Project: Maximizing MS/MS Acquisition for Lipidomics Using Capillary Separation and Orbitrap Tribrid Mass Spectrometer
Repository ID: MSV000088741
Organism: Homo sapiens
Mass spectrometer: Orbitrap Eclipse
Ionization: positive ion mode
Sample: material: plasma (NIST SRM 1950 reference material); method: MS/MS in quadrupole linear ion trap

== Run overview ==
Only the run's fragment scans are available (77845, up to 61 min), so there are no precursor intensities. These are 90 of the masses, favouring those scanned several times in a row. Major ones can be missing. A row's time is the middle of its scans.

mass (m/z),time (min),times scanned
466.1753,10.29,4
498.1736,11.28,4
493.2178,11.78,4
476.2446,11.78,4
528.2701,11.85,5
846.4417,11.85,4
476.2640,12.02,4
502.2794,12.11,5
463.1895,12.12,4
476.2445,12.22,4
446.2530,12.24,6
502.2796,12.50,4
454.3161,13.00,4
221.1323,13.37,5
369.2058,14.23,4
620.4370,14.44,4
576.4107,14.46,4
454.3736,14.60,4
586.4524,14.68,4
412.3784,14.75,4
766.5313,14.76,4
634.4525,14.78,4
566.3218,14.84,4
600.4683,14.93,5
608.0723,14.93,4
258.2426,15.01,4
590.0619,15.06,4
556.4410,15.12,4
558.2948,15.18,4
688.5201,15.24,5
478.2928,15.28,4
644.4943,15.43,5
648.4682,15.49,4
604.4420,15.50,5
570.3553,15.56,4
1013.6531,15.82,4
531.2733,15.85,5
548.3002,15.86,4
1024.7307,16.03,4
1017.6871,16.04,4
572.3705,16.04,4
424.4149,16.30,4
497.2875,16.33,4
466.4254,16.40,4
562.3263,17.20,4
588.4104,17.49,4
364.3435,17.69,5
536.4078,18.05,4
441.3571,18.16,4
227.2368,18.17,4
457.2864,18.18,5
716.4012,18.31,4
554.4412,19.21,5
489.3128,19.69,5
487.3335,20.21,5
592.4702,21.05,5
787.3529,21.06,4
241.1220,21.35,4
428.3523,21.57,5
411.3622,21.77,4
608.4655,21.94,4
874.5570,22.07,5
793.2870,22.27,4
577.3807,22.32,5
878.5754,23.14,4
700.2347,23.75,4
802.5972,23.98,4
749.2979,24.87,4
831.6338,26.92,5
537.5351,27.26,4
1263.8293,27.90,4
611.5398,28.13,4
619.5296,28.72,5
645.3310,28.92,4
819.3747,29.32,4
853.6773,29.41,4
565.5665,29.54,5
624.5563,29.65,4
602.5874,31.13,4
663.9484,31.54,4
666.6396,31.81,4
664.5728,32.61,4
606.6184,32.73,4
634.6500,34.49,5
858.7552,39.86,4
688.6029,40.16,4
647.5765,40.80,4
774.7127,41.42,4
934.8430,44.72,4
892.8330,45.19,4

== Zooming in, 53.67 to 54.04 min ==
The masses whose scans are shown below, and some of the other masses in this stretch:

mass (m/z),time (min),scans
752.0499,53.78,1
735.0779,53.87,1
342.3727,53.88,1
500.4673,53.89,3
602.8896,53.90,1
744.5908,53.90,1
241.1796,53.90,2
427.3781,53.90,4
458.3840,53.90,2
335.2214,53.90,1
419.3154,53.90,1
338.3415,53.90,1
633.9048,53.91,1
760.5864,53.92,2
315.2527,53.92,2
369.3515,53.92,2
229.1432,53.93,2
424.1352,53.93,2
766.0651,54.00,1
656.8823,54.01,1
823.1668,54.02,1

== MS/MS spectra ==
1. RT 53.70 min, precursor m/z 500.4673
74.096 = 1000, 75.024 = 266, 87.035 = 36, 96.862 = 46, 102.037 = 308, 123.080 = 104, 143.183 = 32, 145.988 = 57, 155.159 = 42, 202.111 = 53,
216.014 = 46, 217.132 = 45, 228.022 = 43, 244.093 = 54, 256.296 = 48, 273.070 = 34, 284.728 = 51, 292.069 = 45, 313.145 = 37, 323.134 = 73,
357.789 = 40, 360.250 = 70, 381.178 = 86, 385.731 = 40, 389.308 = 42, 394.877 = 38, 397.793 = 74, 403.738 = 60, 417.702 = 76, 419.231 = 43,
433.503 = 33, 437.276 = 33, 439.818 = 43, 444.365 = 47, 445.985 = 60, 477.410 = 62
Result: Best ion formula, uncertain: C30H62NO4+.
Assigned peaks: 123.080 C8H11O+

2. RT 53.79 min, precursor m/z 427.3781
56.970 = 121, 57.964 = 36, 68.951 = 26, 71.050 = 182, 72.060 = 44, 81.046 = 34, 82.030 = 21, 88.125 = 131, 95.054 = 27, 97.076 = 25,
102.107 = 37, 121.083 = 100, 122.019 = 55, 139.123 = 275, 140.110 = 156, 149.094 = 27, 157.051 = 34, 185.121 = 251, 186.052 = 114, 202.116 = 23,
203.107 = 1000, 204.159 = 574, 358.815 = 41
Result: Best ion formula, uncertain: C26H51O4+. Some main peaks are unassigned, so the spectrum may be mixed.

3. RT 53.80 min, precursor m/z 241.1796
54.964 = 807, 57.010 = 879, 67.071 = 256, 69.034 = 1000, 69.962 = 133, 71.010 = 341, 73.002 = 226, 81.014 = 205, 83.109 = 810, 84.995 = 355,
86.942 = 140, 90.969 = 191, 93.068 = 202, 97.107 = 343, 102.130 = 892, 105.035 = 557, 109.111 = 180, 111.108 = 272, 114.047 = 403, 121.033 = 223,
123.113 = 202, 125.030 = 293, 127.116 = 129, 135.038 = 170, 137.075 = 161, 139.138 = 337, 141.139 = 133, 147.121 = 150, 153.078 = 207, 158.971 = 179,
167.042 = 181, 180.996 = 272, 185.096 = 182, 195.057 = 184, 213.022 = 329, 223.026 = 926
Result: Best ion formula, uncertain: C14H25O3+. Some main peaks are unassigned, so the spectrum may be mixed.

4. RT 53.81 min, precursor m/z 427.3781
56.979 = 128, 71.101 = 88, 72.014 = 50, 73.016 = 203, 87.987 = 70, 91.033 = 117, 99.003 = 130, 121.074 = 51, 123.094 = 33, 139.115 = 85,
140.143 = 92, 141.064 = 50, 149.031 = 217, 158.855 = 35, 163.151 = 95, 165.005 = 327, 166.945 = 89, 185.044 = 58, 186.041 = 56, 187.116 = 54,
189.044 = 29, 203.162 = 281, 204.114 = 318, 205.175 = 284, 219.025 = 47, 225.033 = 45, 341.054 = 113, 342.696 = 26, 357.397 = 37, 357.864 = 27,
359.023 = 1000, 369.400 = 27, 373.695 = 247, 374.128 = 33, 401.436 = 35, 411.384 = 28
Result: Ion formula C26H51O4+; adduct and structure open. A better scan would help confirm this. Some main peaks are unassigned, so the spectrum may be mixed.

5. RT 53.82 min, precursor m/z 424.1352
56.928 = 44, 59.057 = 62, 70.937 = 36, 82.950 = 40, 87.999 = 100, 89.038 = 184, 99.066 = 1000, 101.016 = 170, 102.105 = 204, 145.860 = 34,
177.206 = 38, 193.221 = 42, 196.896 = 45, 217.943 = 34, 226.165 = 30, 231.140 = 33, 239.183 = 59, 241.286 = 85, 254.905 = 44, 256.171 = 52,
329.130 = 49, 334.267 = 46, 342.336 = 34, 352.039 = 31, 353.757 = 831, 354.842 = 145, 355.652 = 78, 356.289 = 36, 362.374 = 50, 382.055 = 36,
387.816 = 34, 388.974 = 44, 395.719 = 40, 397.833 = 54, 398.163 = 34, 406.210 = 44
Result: No annotation.

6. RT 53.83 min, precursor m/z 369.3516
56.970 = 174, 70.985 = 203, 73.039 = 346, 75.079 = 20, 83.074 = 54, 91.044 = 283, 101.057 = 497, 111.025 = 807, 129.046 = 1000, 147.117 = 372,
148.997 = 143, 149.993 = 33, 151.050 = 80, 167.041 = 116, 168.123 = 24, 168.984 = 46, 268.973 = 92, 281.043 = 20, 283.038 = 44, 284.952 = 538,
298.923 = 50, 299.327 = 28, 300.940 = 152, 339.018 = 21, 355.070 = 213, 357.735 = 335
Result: No annotation.

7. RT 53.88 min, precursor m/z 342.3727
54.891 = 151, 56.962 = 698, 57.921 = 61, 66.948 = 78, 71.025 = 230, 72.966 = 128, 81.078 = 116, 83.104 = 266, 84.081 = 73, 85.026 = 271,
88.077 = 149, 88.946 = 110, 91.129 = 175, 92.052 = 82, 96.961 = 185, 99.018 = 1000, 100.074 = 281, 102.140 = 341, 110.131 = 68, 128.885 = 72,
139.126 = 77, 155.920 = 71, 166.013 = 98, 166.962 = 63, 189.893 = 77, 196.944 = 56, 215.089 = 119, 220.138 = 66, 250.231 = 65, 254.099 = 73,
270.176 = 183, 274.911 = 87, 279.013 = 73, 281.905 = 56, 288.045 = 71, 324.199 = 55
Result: Not annotated.

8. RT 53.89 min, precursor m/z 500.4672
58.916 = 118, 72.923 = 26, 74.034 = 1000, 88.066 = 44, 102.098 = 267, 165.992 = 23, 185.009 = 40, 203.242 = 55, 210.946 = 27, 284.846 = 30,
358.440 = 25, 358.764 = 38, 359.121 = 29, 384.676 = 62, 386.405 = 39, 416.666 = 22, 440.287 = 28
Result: Best ion formula, uncertain: C30H62NO4+. A better scan would help confirm this. Some main peaks are unassigned, so the spectrum may be mixed.

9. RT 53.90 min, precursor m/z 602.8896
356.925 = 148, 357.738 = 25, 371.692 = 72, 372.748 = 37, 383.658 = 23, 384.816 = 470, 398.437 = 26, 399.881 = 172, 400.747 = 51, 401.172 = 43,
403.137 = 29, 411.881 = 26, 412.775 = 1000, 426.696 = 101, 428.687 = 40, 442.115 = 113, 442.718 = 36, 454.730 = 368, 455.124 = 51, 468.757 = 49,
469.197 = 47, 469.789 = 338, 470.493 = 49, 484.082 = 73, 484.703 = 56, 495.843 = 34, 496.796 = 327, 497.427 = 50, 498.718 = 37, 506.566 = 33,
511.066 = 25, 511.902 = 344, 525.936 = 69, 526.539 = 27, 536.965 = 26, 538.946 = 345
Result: Likely inorganic or metal-containing ion.

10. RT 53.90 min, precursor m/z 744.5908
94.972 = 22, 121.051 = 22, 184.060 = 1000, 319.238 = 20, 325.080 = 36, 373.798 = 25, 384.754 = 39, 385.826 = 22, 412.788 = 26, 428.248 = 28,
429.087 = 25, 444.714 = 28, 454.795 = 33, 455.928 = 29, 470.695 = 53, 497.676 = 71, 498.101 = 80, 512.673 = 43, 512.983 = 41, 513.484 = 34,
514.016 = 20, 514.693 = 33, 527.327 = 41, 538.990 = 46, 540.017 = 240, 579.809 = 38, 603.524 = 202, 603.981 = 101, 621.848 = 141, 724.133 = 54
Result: Ranked ion formulas (unconfirmed): C42H83NO7P+ 0.20.

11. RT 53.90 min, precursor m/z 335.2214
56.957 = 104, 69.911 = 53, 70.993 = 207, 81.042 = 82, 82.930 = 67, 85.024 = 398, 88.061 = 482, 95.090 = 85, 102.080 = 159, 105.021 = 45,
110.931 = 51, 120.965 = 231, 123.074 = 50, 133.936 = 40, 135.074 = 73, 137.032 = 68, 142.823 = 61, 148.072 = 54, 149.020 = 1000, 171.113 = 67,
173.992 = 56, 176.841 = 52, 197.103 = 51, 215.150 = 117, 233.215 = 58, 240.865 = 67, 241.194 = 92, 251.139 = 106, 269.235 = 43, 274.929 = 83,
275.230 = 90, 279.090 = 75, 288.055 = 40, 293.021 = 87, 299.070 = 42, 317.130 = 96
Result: Best ion formula, uncertain: C20H31O4+.

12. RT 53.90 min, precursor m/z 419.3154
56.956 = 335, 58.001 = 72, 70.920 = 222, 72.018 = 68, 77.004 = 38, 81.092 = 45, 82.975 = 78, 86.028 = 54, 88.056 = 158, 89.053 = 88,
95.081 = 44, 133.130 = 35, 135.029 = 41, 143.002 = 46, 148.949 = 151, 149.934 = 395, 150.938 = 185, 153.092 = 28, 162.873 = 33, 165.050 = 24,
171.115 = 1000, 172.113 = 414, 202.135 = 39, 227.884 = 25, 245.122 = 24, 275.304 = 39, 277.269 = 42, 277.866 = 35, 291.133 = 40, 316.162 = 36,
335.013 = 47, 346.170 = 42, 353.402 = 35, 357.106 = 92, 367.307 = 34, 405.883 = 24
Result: Best ion formula, uncertain: C26H43O4+. Some main peaks are unassigned, so the spectrum may be mixed.

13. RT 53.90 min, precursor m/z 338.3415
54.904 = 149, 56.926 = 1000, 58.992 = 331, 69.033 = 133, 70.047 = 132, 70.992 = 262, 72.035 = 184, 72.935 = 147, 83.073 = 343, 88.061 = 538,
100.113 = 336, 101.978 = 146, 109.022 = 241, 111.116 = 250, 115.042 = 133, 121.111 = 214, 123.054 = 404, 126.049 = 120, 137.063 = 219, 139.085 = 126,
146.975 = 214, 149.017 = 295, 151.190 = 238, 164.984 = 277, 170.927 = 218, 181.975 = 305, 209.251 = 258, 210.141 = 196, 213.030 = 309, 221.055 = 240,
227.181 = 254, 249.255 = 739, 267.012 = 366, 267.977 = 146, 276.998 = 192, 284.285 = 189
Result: Unknown.

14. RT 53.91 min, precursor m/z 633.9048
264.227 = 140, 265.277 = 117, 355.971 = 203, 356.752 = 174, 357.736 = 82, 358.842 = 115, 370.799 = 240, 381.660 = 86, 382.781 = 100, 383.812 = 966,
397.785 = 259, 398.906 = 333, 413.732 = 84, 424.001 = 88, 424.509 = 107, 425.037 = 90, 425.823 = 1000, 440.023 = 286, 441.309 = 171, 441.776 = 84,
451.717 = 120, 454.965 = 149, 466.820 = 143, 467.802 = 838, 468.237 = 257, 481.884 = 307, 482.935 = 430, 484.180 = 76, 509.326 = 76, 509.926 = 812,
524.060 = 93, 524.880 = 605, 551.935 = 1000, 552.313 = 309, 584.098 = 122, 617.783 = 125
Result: Likely inorganic or metal-containing ion.

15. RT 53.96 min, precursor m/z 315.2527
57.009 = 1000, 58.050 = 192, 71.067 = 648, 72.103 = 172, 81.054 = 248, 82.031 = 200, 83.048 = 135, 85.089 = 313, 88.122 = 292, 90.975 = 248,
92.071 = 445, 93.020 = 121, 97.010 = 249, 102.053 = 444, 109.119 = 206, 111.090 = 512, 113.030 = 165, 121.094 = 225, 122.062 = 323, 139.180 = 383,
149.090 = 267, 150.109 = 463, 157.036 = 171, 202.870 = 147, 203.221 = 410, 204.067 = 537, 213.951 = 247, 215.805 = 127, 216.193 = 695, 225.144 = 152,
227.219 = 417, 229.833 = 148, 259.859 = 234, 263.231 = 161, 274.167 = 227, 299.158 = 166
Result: Best ion formula, uncertain: C18H35O4+. A better scan would help confirm this. Some main peaks are unassigned, so the spectrum may be mixed.

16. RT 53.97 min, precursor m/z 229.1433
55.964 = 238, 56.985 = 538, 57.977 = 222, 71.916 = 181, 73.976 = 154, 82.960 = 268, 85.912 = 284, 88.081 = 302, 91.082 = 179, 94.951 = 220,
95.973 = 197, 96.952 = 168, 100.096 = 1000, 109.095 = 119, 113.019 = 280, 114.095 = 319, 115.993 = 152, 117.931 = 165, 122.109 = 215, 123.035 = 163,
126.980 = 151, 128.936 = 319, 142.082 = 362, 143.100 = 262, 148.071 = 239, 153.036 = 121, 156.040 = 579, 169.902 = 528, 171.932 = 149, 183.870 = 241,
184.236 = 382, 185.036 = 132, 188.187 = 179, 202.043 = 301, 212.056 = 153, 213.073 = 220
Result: Best ion formula, uncertain: C12H21O4+. This ion alone may not settle the call. Some main peaks are unassigned, so the spectrum may be mixed.

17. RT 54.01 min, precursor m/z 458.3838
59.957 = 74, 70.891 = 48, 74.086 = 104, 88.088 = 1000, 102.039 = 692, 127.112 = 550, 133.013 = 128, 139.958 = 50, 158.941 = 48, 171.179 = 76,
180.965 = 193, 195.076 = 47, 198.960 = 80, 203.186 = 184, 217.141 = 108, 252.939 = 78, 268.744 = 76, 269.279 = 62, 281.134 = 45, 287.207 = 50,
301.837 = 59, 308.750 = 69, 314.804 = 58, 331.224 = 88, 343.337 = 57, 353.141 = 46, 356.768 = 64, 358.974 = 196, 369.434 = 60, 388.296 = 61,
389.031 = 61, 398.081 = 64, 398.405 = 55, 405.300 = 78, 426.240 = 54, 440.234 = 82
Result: Best ion formula, uncertain: C26H52NO5+.
Assigned peaks: 127.112 C8H15O+ | 133.013 C4H5O5+

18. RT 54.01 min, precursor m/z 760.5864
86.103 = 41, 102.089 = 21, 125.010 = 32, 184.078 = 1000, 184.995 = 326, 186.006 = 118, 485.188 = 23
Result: Ion formula C42H83NO8P+; adduct and structure open. Some main peaks are unassigned, so the spectrum may be mixed.

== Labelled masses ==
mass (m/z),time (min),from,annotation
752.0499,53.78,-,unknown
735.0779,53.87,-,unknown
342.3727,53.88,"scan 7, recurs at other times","unknown (perhaps background, or a peak's tail)"
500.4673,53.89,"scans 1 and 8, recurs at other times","tentatively C30H62NO4+ (perhaps background, or a peak's tail)"
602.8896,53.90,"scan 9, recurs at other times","probably an inorganic or metal-containing ion (perhaps background, or a peak's tail)"
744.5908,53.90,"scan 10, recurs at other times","unknown (perhaps background, or a peak's tail)"
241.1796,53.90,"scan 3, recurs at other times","tentatively C14H25O3+ (the spectrum may be mixed) (perhaps background, or a peak's tail)"
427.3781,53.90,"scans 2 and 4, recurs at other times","tentatively C26H51O4+ (the spectrum may be mixed) (perhaps background, or a peak's tail)"
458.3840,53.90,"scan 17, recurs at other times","tentatively C26H52NO5+ (perhaps background, or a peak's tail)"
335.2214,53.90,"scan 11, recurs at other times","tentatively C20H31O4+ (perhaps background, or a peak's tail)"
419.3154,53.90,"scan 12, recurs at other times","tentatively C26H43O4+ (the spectrum may be mixed) (perhaps background, or a peak's tail)"
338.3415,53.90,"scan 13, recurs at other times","unknown (perhaps background, or a peak's tail)"
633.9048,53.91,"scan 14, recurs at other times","probably an inorganic or metal-containing ion (perhaps background, or a peak's tail)"
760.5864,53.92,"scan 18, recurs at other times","probably C42H83NO8P+ (the spectrum may be mixed) (perhaps background, or a peak's tail)"
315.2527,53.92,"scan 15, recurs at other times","tentatively C18H35O4+ (the spectrum may be mixed) (perhaps background, or a peak's tail)"
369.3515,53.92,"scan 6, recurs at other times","unknown (perhaps background, or a peak's tail)"
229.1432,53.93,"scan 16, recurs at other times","tentatively C12H21O4+ (the spectrum may be mixed) (perhaps background, or a peak's tail)"
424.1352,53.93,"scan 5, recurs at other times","unknown (perhaps background, or a peak's tail)"
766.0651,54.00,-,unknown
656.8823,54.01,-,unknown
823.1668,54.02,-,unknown